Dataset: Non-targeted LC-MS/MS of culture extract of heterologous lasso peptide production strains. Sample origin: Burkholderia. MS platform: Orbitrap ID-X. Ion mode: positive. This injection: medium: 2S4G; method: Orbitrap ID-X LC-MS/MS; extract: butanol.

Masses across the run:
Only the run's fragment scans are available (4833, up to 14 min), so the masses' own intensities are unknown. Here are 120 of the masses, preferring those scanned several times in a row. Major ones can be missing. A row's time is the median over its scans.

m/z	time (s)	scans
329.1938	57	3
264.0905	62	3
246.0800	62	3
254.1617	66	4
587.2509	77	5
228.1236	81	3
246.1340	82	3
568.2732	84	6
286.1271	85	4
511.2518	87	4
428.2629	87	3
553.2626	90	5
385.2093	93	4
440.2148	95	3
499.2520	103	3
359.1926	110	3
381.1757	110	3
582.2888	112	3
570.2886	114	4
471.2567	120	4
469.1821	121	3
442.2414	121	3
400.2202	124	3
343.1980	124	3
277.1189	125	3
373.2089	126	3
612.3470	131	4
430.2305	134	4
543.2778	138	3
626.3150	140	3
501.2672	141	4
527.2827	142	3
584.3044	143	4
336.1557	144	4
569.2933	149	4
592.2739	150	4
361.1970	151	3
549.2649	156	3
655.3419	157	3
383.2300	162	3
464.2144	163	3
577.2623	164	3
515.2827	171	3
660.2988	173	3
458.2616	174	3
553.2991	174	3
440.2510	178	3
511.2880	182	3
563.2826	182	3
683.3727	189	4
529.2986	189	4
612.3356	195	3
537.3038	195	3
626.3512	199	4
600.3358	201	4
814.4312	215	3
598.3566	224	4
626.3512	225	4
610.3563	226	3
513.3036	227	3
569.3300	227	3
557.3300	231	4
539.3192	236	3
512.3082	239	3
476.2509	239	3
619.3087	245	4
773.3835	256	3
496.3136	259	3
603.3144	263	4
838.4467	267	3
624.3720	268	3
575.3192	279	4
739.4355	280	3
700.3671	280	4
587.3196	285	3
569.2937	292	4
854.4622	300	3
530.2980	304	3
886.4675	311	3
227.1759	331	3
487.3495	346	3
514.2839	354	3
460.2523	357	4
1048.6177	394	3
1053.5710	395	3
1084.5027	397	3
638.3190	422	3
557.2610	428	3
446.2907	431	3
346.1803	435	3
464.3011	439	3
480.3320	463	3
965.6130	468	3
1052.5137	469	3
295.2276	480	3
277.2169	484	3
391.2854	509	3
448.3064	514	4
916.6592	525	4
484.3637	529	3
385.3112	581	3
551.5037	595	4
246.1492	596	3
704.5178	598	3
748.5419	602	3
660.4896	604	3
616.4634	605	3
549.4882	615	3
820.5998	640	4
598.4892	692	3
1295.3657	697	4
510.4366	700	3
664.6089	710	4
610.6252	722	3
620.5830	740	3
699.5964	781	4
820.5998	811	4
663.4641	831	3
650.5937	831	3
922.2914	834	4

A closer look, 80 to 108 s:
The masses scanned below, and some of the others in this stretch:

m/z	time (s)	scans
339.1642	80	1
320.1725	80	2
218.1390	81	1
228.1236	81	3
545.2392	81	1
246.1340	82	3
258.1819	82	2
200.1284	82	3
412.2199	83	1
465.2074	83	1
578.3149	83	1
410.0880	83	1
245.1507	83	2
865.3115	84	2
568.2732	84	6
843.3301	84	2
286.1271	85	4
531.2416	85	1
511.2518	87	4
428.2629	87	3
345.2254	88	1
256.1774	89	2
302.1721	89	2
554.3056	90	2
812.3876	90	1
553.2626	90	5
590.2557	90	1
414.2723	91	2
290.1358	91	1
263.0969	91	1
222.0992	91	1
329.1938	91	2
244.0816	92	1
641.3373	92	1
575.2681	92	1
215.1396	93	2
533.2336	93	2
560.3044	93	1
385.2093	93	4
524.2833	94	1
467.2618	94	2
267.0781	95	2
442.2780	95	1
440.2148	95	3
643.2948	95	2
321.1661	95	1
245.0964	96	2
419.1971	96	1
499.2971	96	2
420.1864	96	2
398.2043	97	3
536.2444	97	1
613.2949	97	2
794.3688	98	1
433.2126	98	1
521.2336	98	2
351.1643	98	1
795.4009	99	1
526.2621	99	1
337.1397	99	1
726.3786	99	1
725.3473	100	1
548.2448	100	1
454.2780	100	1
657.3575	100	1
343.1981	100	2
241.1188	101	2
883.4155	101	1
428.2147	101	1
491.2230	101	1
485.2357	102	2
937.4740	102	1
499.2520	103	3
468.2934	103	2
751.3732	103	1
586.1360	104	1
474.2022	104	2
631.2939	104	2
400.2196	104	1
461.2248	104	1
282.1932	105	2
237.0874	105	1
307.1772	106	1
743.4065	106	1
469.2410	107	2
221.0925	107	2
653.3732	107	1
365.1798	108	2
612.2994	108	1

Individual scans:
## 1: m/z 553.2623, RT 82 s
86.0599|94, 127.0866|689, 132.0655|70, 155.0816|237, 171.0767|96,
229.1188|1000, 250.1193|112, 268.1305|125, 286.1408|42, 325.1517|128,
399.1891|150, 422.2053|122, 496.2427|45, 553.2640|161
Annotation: [M+H]+ of C24H36N6O9; a weak lead is NCC(=O)N1CCCC1C(=O)N1CC(O)CC1C(=O)NCC(=O)N1CCCC1C(=O)N1CC(O)CC1C(=O)O or something close to it. (p = 0.55). Likely class: Carboxylic acids and derivatives.
Assigned peaks: 553.2640: C24H37N6O9+ precursor | 325.1517: C14H21N4O5+ | 286.1408: C12H20N3O5+ | 268.1305: C14H20O5+• | 250.1193: C12H16N3O3+ | 171.0767: C7H11N2O3+ | 155.0816: C7H11N2O2+ | 132.0655: C5H10NO3+ | 127.0866: C6H11N2O+ | 86.0599: C4H8NO+

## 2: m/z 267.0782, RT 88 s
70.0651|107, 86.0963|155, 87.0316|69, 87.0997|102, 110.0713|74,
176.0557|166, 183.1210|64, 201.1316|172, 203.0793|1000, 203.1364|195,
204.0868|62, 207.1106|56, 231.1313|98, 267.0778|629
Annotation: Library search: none. Formula: undetermined. Fragments with one fitting formula: 86.0963 C5H12N+, 70.0651 C4H8N+. Possible markers: 86.0963 (leucine or isoleucine immonium).

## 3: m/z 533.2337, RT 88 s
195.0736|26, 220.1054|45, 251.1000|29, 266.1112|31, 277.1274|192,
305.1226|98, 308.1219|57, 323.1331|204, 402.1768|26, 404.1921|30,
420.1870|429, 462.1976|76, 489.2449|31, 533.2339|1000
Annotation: Likely formula C22H34N6O8 ([M+Na]+, ion C22H34N6NaO8+). A better scan would help confirm this. (p = 0.77).
Assigned peaks: 533.2339: C22H34N6NaO8+ precursor | 489.2449: C21H34N6NaO6+ | 402.1768: C19H24N5O5+ | 323.1331: C12H20N4NaO5+ | 308.1219: C12H19N3NaO5+ | 266.1112: C10H17N3NaO4+ | 251.1000: C10H16N2NaO4+ | 220.1054: C9H15N3NaO2+ | 195.0736: C7H12N2NaO3+

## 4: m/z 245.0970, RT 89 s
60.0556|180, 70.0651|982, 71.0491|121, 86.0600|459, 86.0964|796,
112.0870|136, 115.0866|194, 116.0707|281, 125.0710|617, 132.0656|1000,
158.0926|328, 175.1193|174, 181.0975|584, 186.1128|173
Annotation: Likely formula C10H16N2O3S ([M+H]+, ion C10H17N2O3S+). (p = 0.78).
Assigned peaks: 186.1128: C9H16NO3+ | 181.0975: C9H13N2O2+ | 132.0656: C5H10NO3+ | 125.0710: C6H9N2O+ | 116.0707: C5H10NO2+ | 115.0866: C5H11N2O+ | 86.0964: C5H12N+ | 86.0600: C4H8NO+ | 71.0491: C4H7O+ | 70.0651: C4H8N+

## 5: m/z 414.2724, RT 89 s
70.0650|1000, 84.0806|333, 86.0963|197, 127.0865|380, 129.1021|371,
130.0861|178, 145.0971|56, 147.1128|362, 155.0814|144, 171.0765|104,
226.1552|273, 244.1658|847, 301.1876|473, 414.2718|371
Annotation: Likely formula C19H35N5O5 ([M+H]+, ion C19H36N5O5+). (p = 1.00). Likely class: Polypeptides.
Assigned peaks: 414.2718: C19H36N5O5+ precursor | 301.1876: C13H25N4O4+ | 244.1658: C11H22N3O3+ | 226.1552: C11H20N3O2+ | 171.0765: C7H11N2O3+ | 155.0814: C7H11N2O2+ | 147.1128: C6H15N2O2+ | 145.0971: C6H13N2O2+ | 130.0861: C6H12NO2+ | 129.1021: C6H13N2O+ | 127.0865: C6H11N2O+ | 86.0963: C5H12N+ | 84.0806: C5H10N+ | 70.0650: C4H8N+

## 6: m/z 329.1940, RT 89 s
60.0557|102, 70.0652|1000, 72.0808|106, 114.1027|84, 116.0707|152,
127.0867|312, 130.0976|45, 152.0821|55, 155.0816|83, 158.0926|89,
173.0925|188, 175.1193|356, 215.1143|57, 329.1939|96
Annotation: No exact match. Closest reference: a known compound, CCC(C)C(N)C(=O)N1CCCC1C(=O)NC(CCCN=C(N)N)C(=O)O ([M+H]+ 385.2558), shifted by -56.0626 (-C4H8). So [M+H]+ of C13H24N6O4. Treat the relationship as a lead only.
Assigned peaks: 329.1939: C13H25N6O4+ precursor | 175.1193: C6H15N4O2+ | 173.0925: C7H13N2O3+ | 158.0926: C6H12N3O2+ | 155.0816: C7H11N2O2+ | 130.0976: C5H12N3O+ | 127.0867: C6H11N2O+ | 116.0707: C5H10NO2+ | 114.1027: C5H12N3+ | 72.0808: C4H10N+ | 70.0652: C4H8N+

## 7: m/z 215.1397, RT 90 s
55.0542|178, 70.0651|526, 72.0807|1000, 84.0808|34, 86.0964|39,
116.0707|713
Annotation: [M+H]+ of Valylproline (C10H18N2O3); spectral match. CC(C)C(N)C(=O)N1CCCC1C(=O)O.
Assigned peaks: 116.0707: C5H10NO2+ (piece *N1CCCC1C(=O)O) | 86.0964: C5H12N+ | 84.0808: C5H10N+ | 72.0807: C4H10N+ valine immonium | 70.0651: C4H8N+ pyrrolinium (proline/pyrrolidine immonium) | 55.0542: C4H7+

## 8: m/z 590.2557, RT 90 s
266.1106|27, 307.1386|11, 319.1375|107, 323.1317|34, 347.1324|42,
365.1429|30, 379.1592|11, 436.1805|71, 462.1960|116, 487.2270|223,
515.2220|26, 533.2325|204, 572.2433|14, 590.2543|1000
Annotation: Likely formula C24H37N7O9 ([M+Na]+, ion C24H37N7NaO9+). (p = 0.84).
Assigned peaks: 590.2543: C24H37N7NaO9+ precursor | 572.2433: C24H35N7NaO8+ | 533.2325: C22H34N6NaO8+ | 515.2220: C22H32N6NaO7+ | 487.2270: C21H32N6NaO6+ | 379.1592: C15H24N4NaO6+

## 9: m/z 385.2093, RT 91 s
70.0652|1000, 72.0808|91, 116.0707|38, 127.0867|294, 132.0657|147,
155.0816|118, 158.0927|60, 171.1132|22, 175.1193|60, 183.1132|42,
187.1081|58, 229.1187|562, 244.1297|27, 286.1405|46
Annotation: Likely formula C17H28N4O6 ([M+H]+, ion C17H29N4O6+). (p = 0.98).
Assigned peaks: 286.1405: C12H20N3O5+ | 229.1187: C10H17N2O4+ | 187.1081: C8H15N2O3+ | 183.1132: C9H15N2O2+ | 175.1193: C6H15N4O2+ | 158.0927: C6H12N3O2+ | 155.0816: C7H11N2O2+ | 132.0657: C5H10NO3+ | 127.0867: C6H11N2O+ | 72.0808: C4H10N+ | 70.0652: C4H8N+
Ranked candidates for C17H28N4O6 [M+H]+: CC(C)C(N)C(=O)NCC(=O)N1CCCC1C(=O)N1CC(O)CC1C(=O)O (in silico): 0.19 | none of these: 0.81

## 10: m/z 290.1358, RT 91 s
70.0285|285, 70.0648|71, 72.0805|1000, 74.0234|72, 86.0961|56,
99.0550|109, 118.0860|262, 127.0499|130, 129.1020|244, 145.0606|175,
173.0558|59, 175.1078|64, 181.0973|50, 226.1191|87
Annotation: Likely formula C11H19N3O6 ([M+H]+, ion C11H20N3O6+). (p = 0.97).
Assigned peaks: 226.1191: C10H16N3O3+ | 181.0973: C9H13N2O2+ | 175.1078: C7H15N2O3+ | 173.0558: C6H9N2O4+ | 145.0606: C5H9N2O3+ | 129.1020: C6H13N2O+ | 127.0499: C5H7N2O2+ | 118.0860: C5H12NO2+ | 99.0550: C4H7N2O+ | 86.0961: C5H12N+ | 74.0234: C2H4NO2+ | 72.0805: C4H10N+ | 70.0648: C4H8N+ | 70.0285: C3H4NO+
Ranked candidates for C11H19N3O6 [M+H]+: Asp-Gly-Val, CC(C)C(NC(=O)CNC(=O)C(N)CC(=O)O)C(=O)O: 0.14 | CC(C)C(NC(=O)CNC(=O)CC(N)C(=O)O)C(=O)O (in silico): 0.04 | none of these: 0.82

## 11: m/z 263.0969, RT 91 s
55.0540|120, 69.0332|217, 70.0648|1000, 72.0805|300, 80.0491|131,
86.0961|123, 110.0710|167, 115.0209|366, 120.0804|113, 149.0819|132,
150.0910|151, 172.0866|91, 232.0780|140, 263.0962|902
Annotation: Thiochrome, CC1=C(CCO)SC2=Nc3nc(C)ncc3CN21; C12H14N4OS, [M+H]+. No standard was run. A better scan would help confirm this. (p = 0.91).
Assigned peaks: 263.0962: C12H15N4OS+ precursor | 232.0780: C11H12N4S+• | 172.0866: C10H10N3+ | 150.0910: C9H12NO+ | 149.0819: C7H9N4+ | 120.0804: C8H10N+ | 115.0209: C5H7OS+ | 110.0710: C5H8N3+ | 80.0491: C5H6N+ | 72.0805: C4H10N+ | 70.0648: C4H8N+ | 69.0332: C4H5O+ | 55.0540: C4H7+
Ranked candidates for C12H14N4OS [M+H]+: Thiochrome, CC1=C(CCO)SC2=Nc3nc(C)ncc3CN21: 0.91 | none of these: 0.09

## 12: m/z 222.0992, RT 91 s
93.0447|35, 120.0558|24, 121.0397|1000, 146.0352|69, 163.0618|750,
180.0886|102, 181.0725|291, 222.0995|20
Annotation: The ion is C9H12N5O2+. (p = 1.00).
Assigned peaks: 222.0995: C9H12N5O2+ precursor | 181.0725: C7H9N4O2+ | 180.0886: C7H10N5O+ | 163.0618: C7H7N4O+ | 146.0352: C7H4N3O+ | 121.0397: C6H5N2O+

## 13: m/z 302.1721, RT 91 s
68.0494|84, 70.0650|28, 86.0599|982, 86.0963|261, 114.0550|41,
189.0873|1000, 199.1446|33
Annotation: Likely formula C13H23N3O5 ([M+H]+, ion C13H24N3O5+). (p = 1.00). Likely class: Carboxylic acids and derivatives.
Assigned peaks: 189.0873: C7H13N2O4+ | 114.0550: C5H8NO2+ | 86.0963: C5H12N+ | 86.0599: C4H8NO+ | 68.0494: C4H6N+
Ranked candidates for C13H23N3O5 [M+H]+: CC(C)CC(N)C(=O)N1CC(O)CC1C(=O)NCC(=O)O (in silico): 0.09 | CCC(C)C(N)C(=O)N1CC(O)CC1C(=O)NCC(=O)O (in silico): 0.06 | none of these: 0.85

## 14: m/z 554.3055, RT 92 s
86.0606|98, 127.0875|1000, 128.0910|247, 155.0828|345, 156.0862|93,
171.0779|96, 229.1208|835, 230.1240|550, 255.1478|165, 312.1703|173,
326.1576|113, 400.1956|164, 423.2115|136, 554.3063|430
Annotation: [M+H]+ of C23H39N9O7; a weak lead is CC(NC(=O)C1CCCN1C(=O)CN)C(=O)NCC(=O)N1CCCC1C(=O)NC(CCCN=C(N)N)C(=O)O or something close to it. (p = 0.50). Likely class: Polypeptides.
Assigned peaks: 554.3063: C23H40N9O7+ precursor | 326.1576: C12H20N7O4+ | 312.1703: C18H22N3O2+ | 255.1478: C14H17N5+• | 230.1240: C8H16N5O3+ | 229.1208: C13H15N3O+• | 127.0875: C6H11N2O+ | 86.0606: C4H8NO+
Ranked candidates for C23H39N9O7 [M+H]+: CC(NC(=O)C1CCCN1C(=O)CN)C(=O)NCC(=O)N1CCCC1C(=O)NC(CCCN=C(N)N)C(=O)O: 0.15 | none of these: 0.85

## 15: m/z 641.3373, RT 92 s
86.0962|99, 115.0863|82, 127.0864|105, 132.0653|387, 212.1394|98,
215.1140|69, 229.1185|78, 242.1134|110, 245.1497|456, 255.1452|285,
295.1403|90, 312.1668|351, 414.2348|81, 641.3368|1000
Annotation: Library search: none. Formula: undetermined. Fragments with one fitting formula: 132.0653 C5H10NO3+, 127.0864 C6H11N2O+, 115.0863 C5H11N2O+, 86.0962 C5H12N+. Possible markers: 86.0962 (leucine or isoleucine immonium).

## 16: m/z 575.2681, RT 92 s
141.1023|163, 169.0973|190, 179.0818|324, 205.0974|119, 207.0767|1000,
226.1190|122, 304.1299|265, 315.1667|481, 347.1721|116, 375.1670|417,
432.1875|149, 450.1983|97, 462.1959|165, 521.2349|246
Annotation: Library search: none. Formula: undetermined. Mass differences fit 3 H2O to 521.2349. Fragments with one fitting formula: 169.0973 C8H13N2O2+, 141.1023 C7H13N2O+.

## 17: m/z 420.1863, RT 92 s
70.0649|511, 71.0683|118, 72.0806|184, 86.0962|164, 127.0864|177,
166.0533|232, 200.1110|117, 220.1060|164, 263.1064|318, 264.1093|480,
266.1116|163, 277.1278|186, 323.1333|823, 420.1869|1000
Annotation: [M+Na]+ of C17H27N5O6; a weak lead is CC(NC(=O)C1CCCN1C(=O)CN)C(=O)NCC(=O)N1CCCC1C(=O)O or something close to it. This ion alone may not settle the call. (p = 0.59).
Assigned peaks: 420.1869: C17H27N5NaO6+ precursor | 323.1333: C12H20N4NaO5+ | 277.1278: C11H18N4NaO3+ | 266.1116: C10H17N3NaO4+ | 264.1093: C11H14N5O3+ | 263.1064: C16H13N3O+• | 220.1060: C9H15N3NaO2+ | 200.1110: C5H15N5NaO2+ | 166.0533: C11H6N2+• | 127.0864: C6H11N2O+ | 86.0962: C5H12N+ | 72.0806: C4H10N+ | 70.0649: C4H8N+

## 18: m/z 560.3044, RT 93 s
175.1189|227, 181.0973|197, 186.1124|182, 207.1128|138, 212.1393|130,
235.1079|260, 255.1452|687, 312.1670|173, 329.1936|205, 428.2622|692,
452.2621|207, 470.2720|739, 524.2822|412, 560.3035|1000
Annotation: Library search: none. Formula: undetermined. Mass differences fit 2 H2O to 524.2822, C5H8O4 to 428.2622.

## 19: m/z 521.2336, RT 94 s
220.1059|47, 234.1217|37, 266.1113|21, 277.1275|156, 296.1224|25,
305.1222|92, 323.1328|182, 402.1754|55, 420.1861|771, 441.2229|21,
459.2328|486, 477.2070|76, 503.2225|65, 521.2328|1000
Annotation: Likely formula C21H34N6O8 ([M+Na]+, ion C21H34N6NaO8+). (p = 0.92). Likely class: Polypeptides. This ion alone may not settle the call.
Assigned peaks: 521.2328: C21H34N6NaO8+ precursor | 503.2225: C21H32N6NaO7+ | 477.2070: C19H30N6NaO7+ | 459.2328: C20H32N6NaO5+ | 420.1861: C17H27N5NaO6+ | 402.1754: C17H25N5NaO5+ | 323.1328: C12H20N4NaO5+ | 234.1217: C10H17N3NaO2+ | 220.1059: C9H15N3NaO2+

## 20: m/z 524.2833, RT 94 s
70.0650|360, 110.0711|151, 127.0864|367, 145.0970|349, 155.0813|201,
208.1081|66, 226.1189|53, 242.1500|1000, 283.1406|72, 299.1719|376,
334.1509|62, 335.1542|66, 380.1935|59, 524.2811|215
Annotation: Likely formula C23H37N7O7 ([M+H]+, ion C23H38N7O7+). (p = 0.74).
Assigned peaks: 524.2811: C23H38N7O7+ precursor | 380.1935: C17H26N5O5+ | 334.1509: C15H20N5O4+ | 299.1719: C13H23N4O4+ | 283.1406: C12H19N4O4+ | 242.1500: C11H20N3O3+ | 226.1189: C10H16N3O3+ | 208.1081: C10H14N3O2+ | 155.0813: C7H11N2O2+ | 145.0970: C6H13N2O2+ | 127.0864: C6H11N2O+ | 110.0711: C5H8N3+ | 70.0650: C4H8N+

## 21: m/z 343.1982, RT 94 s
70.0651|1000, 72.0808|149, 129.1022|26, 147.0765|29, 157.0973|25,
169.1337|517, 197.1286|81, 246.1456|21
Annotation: Likely formula C15H26N4O5 ([M+H]+, ion C15H27N4O5+). (p = 1.00). Likely class: Polypeptides.
Assigned peaks: 197.1286: C10H17N2O2+ | 169.1337: C9H17N2O+ | 72.0808: C4H10N+ | 70.0651: C4H8N+
Ranked candidates for C15H26N4O5 [M+H]+: CC(NC(=O)CNC(=O)C(NC(=O)C1CCCN1)C(C)C)C(=O)O (in silico): 0.19 | none of these: 0.81

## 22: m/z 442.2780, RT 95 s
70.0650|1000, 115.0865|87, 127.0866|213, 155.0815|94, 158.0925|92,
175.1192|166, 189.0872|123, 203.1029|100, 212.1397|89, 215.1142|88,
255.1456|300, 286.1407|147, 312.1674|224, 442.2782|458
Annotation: Likely formula C19H35N7O5 ([M+H]+, ion C19H36N7O5+). (p = 1.00). Likely class: Polypeptides.
Assigned peaks: 442.2782: C19H36N7O5+ precursor | 312.1674: C13H22N5O4+ | 286.1407: C12H20N3O5+ | 255.1456: C11H19N4O3+ | 215.1142: C8H15N4O3+ | 212.1397: C10H18N3O2+ | 203.1029: C8H15N2O4+ | 189.0872: C7H13N2O4+ | 175.1192: C6H15N4O2+ | 158.0925: C6H12N3O2+ | 155.0815: C7H11N2O2+ | 127.0866: C6H11N2O+ | 115.0865: C5H11N2O+ | 70.0650: C4H8N+

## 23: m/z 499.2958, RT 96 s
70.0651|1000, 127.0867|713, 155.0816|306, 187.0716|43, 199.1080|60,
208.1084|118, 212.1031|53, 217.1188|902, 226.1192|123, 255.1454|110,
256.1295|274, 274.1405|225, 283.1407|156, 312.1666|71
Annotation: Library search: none. Formula candidates: C24H43N4O5S+ 0.32. Fragments with one fitting formula: 155.0816 C7H11N2O2+, 127.0867 C6H11N2O+, 70.0651 C4H8N+. Possible markers: 70.0651 (proline immonium).

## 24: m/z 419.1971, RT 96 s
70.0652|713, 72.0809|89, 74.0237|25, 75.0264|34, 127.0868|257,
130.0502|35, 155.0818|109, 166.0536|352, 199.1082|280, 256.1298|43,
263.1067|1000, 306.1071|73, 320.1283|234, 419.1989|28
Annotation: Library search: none. Formula: undetermined. Fragments with one fitting formula: 155.0818 C7H11N2O2+, 127.0868 C6H11N2O+, 72.0809 C4H10N+, 70.0652 C4H8N+. Possible markers: 70.0652 (proline immonium).

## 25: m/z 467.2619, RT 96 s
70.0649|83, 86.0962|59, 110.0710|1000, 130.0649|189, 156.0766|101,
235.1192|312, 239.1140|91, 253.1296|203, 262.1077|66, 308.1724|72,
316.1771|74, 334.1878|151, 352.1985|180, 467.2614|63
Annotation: Likely formula C21H34N6O6 ([M+H]+, ion C21H35N6O6+). (p = 0.97). Likely class: Polypeptides.
Assigned peaks: 467.2614: C21H35N6O6+ precursor | 352.1985: C16H26N5O4+ | 334.1878: C16H24N5O3+ | 316.1771: C16H22N5O2+ | 308.1724: C14H22N5O3+ | 262.1077: C14H16NO4+ | 253.1296: C11H17N4O3+ | 239.1140: C10H15N4O3+ | 235.1192: C11H15N4O2+ | 156.0766: C6H10N3O2+ | 130.0649: C9H8N+ | 110.0710: C5H8N3+ | 86.0962: C5H12N+ | 70.0649: C4H8N+
Ranked candidates for C21H34N6O6 [M+H]+: CC(C)CC(N)C(=O)NC(C(=O)NC(Cc1cnc[nH]1)C(=O)N1CCCC1C(=O)O)C(C)O (in silico): 0.08 | CCC(C)C(N)C(=O)NC(C(=O)NC(Cc1cnc[nH]1)C(=O)N1CCCC1C(=O)O)C(C)O (in silico): 0.04 | none of these: 0.88

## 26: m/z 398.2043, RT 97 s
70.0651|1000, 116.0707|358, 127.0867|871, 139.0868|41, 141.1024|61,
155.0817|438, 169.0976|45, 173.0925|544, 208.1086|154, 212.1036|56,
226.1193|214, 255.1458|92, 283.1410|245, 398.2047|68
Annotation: Comes out with scan 17, and the two masses fit one molecule, C17H27N5O6, as [M+Na]+ there and [M+H]+ here. [M+H]+ of C17H27N5O6; probably CC(NC(=O)C1CCCN1C(=O)CN)C(=O)NCC(=O)N1CCCC1C(=O)O or a near isomer. (p = 0.79). Likely class: Polypeptides.
Assigned peaks: 398.2047: C17H28N5O6+ precursor | 283.1410: C12H19N4O4+ | 255.1458: C11H19N4O3+ | 226.1193: C10H16N3O3+ | 212.1036: C9H14N3O3+ | 208.1086: C10H14N3O2+ | 173.0925: C7H13N2O3+ | 169.0976: C8H13N2O2+ | 155.0817: C7H11N2O2+ | 141.1024: C7H13N2O+ | 139.0868: C7H11N2O+ | 127.0867: C6H11N2O+ | 116.0707: C5H10NO2+ | 70.0651: C4H8N+

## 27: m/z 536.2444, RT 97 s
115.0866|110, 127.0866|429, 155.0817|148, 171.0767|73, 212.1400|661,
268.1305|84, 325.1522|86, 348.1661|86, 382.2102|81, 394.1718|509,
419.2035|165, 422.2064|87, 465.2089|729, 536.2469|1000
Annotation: Likely formula C21H35N7O8 ([M+Na]+, ion C21H35N7NaO8+). This ion alone may not settle the call. (p = 0.85).
Assigned peaks: 536.2469: C21H35N7NaO8+ precursor | 419.2035: C19H27N6O5+ | 394.1718: C17H24N5O6+ | 212.1400: C10H18N3O2+ | 171.0767: C7H11N2O3+ | 155.0817: C7H11N2O2+ | 127.0866: C6H11N2O+ | 115.0866: C5H11N2O+

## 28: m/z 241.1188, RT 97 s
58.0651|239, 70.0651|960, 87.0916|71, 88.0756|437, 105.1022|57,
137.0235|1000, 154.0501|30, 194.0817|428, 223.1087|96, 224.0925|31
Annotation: Likely formula C11H16N2O4 ([M+H]+, ion C11H17N2O4+). (p = 0.98). Likely class: Benzene and substituted derivatives.
Assigned peaks: 223.1087: C11H15N2O3+ | 194.0817: C10H12NO3+ | 137.0235: C7H5O3+ | 105.1022: C4H13N2O+ | 88.0756: C4H10NO+ | 87.0916: C4H11N2+ | 70.0651: C4H8N+ | 58.0651: C3H8N+
Ranked candidates for C11H16N2O4 [M+H]+: NCCC(O)CNC(=O)c1cccc(O)c1O (in silico): 0.06 | NCCC(O)CNC(=O)c1cc(O)ccc1O (in silico): 0.05 | none of these: 0.89

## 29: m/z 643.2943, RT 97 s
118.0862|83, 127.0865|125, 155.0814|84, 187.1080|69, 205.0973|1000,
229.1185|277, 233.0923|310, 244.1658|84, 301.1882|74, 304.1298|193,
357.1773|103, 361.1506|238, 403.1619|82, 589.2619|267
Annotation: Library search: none. Formula: undetermined. Mass differences fit 3 H2O to 589.2619. Fragments with one fitting formula: 155.0814 C7H11N2O2+, 127.0865 C6H11N2O+, 118.0862 C5H12NO2+.

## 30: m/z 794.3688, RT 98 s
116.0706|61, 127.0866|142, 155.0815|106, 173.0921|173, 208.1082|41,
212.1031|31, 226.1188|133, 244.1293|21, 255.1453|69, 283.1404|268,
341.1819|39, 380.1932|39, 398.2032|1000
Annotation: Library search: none. Formula: undetermined. Fragments with one fitting formula: 173.0921 C7H13N2O3+, 155.0815 C7H11N2O2+, 127.0866 C6H11N2O+, 116.0706 C5H10NO2+.

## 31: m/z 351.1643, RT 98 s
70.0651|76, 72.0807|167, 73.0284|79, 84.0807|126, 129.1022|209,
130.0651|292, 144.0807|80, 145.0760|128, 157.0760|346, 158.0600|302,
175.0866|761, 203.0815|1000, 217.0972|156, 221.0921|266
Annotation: Likely formula C14H24N4O5 ([M+Na]+, ion C14H24N4NaO5+). (p = 0.86). Likely class: Polypeptides. A better scan would help confirm this.
Assigned peaks: 221.0921: C11H13N2O3+ | 217.0972: C12H13N2O2+ | 203.0815: C11H11N2O2+ | 175.0866: C10H11N2O+ | 158.0600: C10H8NO+ | 157.0760: C10H9N2+ | 145.0760: C9H9N2+ | 144.0807: C10H10N+ | 130.0651: C9H8N+ | 129.1022: C6H13N2O+ | 84.0807: C5H10N+ | 73.0284: C3H5O2+ | 72.0807: C4H10N+ | 70.0651: C4H8N+
Ranked candidates for C14H24N4O5 [M+Na]+: CC(C)C(NC(=O)C1CCCN1C(=O)CN)C(=O)NCC(=O)O (in silico): 0.15 | CC(C)C(NC(=O)CNC(=O)C1CCCN1)C(=O)NCC(=O)O (in silico): 0.03 | none of these: 0.82

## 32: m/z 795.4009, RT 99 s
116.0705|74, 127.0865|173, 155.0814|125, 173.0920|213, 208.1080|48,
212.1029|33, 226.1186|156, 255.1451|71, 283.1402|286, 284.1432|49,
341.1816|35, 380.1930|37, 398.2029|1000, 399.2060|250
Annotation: Elutes with scan 26, and the two masses fit one molecule, C17H27N5O6, as [M+H]+ there and [2M+H]+ here. [2M+H]+ of C17H27N5O6; a weak lead is CC(NC(=O)C1CCCN1C(=O)CN)C(=O)NCC(=O)N1CCCC1C(=O)O or something close to it. (p = 0.70). Likely class: Polypeptides. This ion alone may not settle the call.
Assigned peaks: 283.1402: C12H19N4O4+ | 255.1451: C11H19N4O3+ | 226.1186: C10H16N3O3+ | 208.1080: C10H14N3O2+ | 173.0920: C7H13N2O3+ | 155.0814: C7H11N2O2+ | 127.0865: C6H11N2O+ | 116.0705: C5H10NO2+

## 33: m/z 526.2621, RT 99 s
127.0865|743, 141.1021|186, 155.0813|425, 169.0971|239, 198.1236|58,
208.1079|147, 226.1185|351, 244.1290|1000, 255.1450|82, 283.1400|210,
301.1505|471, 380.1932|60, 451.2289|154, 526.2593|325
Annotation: [M+H]+ of C22H35N7O8; a weak lead is CC(NC(=O)C1CCCN1C(=O)CN)C(=O)NCC(=O)N1CCCC1C(=O)NC(C)C(=O)NCC(=O)O or something close to it. (p = 0.52). Likely class: Polypeptides.
Assigned peaks: 526.2593: C22H36N7O8+ precursor | 451.2289: C20H31N6O6+ | 380.1932: C17H26N5O5+ | 301.1505: C12H21N4O5+ | 244.1290: C10H18N3O4+ | 226.1185: C10H16N3O3+ | 208.1079: C10H14N3O2+ | 198.1236: C9H16N3O2+ | 169.0971: C8H13N2O2+ | 155.0813: C7H11N2O2+ | 141.1021: C7H13N2O+ | 127.0865: C6H11N2O+
Ranked candidates for C22H35N7O8 [M+H]+: CC(NC(=O)C1CCCN1C(=O)CN)C(=O)NCC(=O)N1CCCC1C(=O)NC(C)C(=O)NCC(=O)O: 0.26 | none of these: 0.74

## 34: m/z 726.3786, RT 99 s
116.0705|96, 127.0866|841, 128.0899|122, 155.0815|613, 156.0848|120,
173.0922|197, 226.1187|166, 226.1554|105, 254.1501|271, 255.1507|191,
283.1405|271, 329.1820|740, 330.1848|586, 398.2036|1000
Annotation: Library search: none. Formula: undetermined. Fragments with one fitting formula: 173.0922 C7H13N2O3+, 155.0815 C7H11N2O2+, 127.0866 C6H11N2O+, 116.0705 C5H10NO2+.

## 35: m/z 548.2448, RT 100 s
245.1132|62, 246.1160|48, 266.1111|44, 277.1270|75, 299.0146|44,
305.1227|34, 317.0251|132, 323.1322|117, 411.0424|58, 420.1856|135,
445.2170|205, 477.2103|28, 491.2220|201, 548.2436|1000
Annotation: Comes out with scan 33, and together they fit one molecule, C22H35N7O8, as [M+H]+ there and [M+Na]+ here. [M+Na]+ of C22H35N7O8; a weak lead is CC(NC(=O)C1CCCN1C(=O)CN)C(=O)NCC(=O)N1CCCC1C(=O)NC(C)C(=O)NCC(=O)O or something close to it. This ion alone may not settle the call. (p = 0.51).
Assigned peaks: 548.2436: C22H35N7NaO8+ precursor | 491.2220: C20H32N6NaO7+ | 477.2103: C21H29N6O7+ | 445.2170: C19H30N6NaO5+ | 317.0251: C9H6N6NaO6+ | 266.1111: C10H17N3NaO4+

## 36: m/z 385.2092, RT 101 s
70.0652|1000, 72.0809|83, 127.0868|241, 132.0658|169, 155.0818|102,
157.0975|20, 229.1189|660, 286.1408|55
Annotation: Likely formula C17H28N4O6 ([M+H]+, ion C17H29N4O6+). (p = 0.99).
Assigned peaks: 286.1408: C12H20N3O5+ | 229.1189: C10H17N2O4+ | 155.0818: C7H11N2O2+ | 132.0658: C5H10NO3+ | 127.0868: C6H11N2O+ | 72.0809: C4H10N+ | 70.0652: C4H8N+
Ranked candidates for C17H28N4O6 [M+H]+: CC(C)C(N)C(=O)NCC(=O)N1CCCC1C(=O)N1CC(O)CC1C(=O)O (in silico): 0.19 | none of these: 0.81

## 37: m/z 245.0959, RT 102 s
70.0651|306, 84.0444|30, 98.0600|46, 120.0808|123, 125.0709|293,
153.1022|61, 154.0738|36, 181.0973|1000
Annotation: Likely formula C10H16N2O3S ([M+H]+, ion C10H17N2O3S+). (p = 1.00). Likely class: Carboxylic acids and derivatives.
Assigned peaks: 181.0973: C9H13N2O2+ | 153.1022: C8H13N2O+ | 125.0709: C6H9N2O+ | 120.0808: C8H10N+ | 98.0600: C5H8NO+ | 70.0651: C4H8N+
Ranked candidates for C10H16N2O3S [M+H]+: Cyclo(L-Pro-OMet), C[S+]([O-])CCC1NC(=O)C2CCCN2C1=O: 0.55 | none of these: 0.45

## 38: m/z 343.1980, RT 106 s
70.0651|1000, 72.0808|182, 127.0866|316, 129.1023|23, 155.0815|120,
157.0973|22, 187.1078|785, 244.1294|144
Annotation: Likely formula C15H26N4O5 ([M+H]+, ion C15H27N4O5+). (p = 1.00). Likely class: Polypeptides.
Assigned peaks: 244.1294: C10H18N3O4+ | 187.1078: C8H15N2O3+ | 155.0815: C7H11N2O2+ | 127.0866: C6H11N2O+ | 72.0808: C4H10N+ | 70.0651: C4H8N+
Ranked candidates for C15H26N4O5 [M+H]+: CC(NC(=O)C1CCCN1C(=O)CNC(=O)C(N)C(C)C)C(=O)O (in silico): 0.23 | none of these: 0.77

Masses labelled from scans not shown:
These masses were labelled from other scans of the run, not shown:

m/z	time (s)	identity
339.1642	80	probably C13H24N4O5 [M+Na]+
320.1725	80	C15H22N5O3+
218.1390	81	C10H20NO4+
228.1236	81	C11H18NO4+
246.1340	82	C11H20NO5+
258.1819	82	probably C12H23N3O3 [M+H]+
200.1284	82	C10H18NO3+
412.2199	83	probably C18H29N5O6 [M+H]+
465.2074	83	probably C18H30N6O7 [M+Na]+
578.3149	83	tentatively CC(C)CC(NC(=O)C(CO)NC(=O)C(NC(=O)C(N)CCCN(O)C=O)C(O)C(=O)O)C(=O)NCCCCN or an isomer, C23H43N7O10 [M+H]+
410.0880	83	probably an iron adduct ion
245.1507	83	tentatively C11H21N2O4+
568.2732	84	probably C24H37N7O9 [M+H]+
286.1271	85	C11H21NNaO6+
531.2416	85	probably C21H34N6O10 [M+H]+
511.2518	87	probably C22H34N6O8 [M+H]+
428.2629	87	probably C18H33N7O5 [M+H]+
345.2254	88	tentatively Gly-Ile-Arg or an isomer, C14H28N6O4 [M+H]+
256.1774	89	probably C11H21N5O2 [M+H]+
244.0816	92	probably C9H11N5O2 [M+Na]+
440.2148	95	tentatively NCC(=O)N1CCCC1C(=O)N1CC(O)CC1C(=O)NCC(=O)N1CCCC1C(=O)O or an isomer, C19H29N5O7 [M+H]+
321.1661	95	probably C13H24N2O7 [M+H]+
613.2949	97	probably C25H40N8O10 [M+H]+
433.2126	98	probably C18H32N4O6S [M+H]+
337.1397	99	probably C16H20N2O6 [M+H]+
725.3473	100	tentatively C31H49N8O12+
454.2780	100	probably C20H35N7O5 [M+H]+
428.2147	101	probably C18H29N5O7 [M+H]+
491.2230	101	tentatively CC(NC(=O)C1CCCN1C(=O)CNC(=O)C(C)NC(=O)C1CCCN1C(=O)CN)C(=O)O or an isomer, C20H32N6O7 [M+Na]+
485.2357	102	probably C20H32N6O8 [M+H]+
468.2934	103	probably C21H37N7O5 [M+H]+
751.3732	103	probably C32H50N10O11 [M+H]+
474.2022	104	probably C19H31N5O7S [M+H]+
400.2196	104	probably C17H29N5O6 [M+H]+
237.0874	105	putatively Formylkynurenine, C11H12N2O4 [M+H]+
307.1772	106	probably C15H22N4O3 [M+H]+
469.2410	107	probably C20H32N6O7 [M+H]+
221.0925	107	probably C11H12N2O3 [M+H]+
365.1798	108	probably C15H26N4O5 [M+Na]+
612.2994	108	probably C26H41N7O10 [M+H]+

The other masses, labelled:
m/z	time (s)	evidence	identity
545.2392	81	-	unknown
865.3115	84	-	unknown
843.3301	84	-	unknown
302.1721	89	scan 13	probably C13H23N3O5 [M+H]+
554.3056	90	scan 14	tentatively CC(NC(=O)C1CCCN1C(=O)CN)C(=O)NCC(=O)N1CCCC1C(=O)NC(CCCN=C(N)N)C(=O)O or an isomer, C23H39N9O7 [M+H]+
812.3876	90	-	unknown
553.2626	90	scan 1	tentatively NCC(=O)N1CCCC1C(=O)N1CC(O)CC1C(=O)NCC(=O)N1CCCC1C(=O)N1CC(O)CC1C(=O)O or an isomer, C24H36N6O9 [M+H]+
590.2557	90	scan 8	probably C24H37N7O9 [M+Na]+
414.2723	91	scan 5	probably C19H35N5O5 [M+H]+
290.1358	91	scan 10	probably C11H19N3O6 [M+H]+
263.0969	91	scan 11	likely Thiochrome, C12H14N4OS [M+H]+
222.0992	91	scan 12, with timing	probably [M+H]+ of the molecule that gives 244.0816 (C9H11N5O2)
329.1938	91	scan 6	probably C13H24N6O4 [M+H]+
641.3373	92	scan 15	unknown
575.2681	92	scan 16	unknown
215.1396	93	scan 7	putatively Valylproline, C10H18N2O3 [M+H]+
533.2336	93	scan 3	probably C22H34N6O8 [M+Na]+
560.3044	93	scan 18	unknown
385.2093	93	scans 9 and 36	probably C17H28N4O6 [M+H]+
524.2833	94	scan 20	probably C23H37N7O7 [M+H]+
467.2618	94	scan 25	probably C21H34N6O6 [M+H]+
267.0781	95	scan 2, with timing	probably [M+Na]+ of the molecule that gives 245.0964 (C10H16N2O3S)
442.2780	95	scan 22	probably C19H35N7O5 [M+H]+
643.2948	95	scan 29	unknown
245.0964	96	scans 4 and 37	probably C10H16N2O3S [M+H]+
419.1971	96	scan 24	unknown
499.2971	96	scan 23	unknown
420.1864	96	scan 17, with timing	probably [M+Na]+ of the molecule that gives 398.2043 (C17H27N5O6)
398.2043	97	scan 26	likely CC(NC(=O)C1CCCN1C(=O)CN)C(=O)NCC(=O)N1CCCC1C(=O)O or an isomer, C17H27N5O6 [M+H]+
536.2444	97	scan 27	probably C21H35N7O8 [M+Na]+
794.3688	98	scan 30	unknown
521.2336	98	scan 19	probably C21H34N6O8 [M+Na]+
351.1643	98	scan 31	probably C14H24N4O5 [M+Na]+
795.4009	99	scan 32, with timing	probably [2M+H]+ of the molecule that gives 398.2043 (C17H27N5O6)
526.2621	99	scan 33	tentatively CC(NC(=O)C1CCCN1C(=O)CN)C(=O)NCC(=O)N1CCCC1C(=O)NC(C)C(=O)NCC(=O)O or an isomer, C22H35N7O8 [M+H]+
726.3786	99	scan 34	unknown
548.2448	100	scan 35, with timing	probably [M+Na]+ of the molecule that gives 526.2621 (C22H35N7O8)
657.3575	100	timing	probably [2M+H]+ of the molecule that gives 351.1643 (C14H24N4O5)
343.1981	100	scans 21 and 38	probably C15H26N4O5 [M+H]+
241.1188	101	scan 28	probably C11H16N2O4 [M+H]+
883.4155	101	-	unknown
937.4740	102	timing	probably [2M+H]+ of the molecule that gives 491.2230 (C20H32N6O7)
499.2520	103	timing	probably [M+H]+ of the molecule that gives 521.2336 (C21H34N6O8)
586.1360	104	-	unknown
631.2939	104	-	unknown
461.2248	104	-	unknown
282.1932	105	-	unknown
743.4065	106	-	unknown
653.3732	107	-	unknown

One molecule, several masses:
- At 92 s, 2 masses probably come from one molecule, C9H11N5O2: 244.0816 [M+Na]+ and 222.0992 [M+H]+.
- At 96 s, 2 masses probably come from one molecule, C10H16N2O3S: 245.0964 [M+H]+ and 267.0781 [M+Na]+.
- At 97 s, 3 masses probably come from one molecule, likely CC(NC(=O)C1CCCN1C(=O)CN)C(=O)NCC(=O)N1CCCC1C(=O)O or an isomer (C17H27N5O6): 398.2043 [M+H]+, 420.1864 [M+Na]+ and 795.4009 [2M+H]+.
- At 98 s, 2 masses probably come from one molecule, C21H34N6O8: 521.2336 [M+Na]+ and 499.2520 [M+H]+.
- At 98 s, 2 masses probably come from one molecule, C14H24N4O5: 351.1643 [M+Na]+ and 657.3575 [2M+H]+.
- At 99 s, 2 masses probably come from one molecule, tentatively CC(NC(=O)C1CCCN1C(=O)CN)C(=O)NCC(=O)N1CCCC1C(=O)NC(C)C(=O)NCC(=O)O or an isomer (C22H35N7O8): 526.2621 [M+H]+ and 548.2448 [M+Na]+.
- At 101 s, 2 masses probably come from one molecule, tentatively CC(NC(=O)C1CCCN1C(=O)CNC(=O)C(C)NC(=O)C1CCCN1C(=O)CN)C(=O)O or an isomer (C20H32N6O7): 491.2230 [M+Na]+ and 937.4740 [2M+H]+.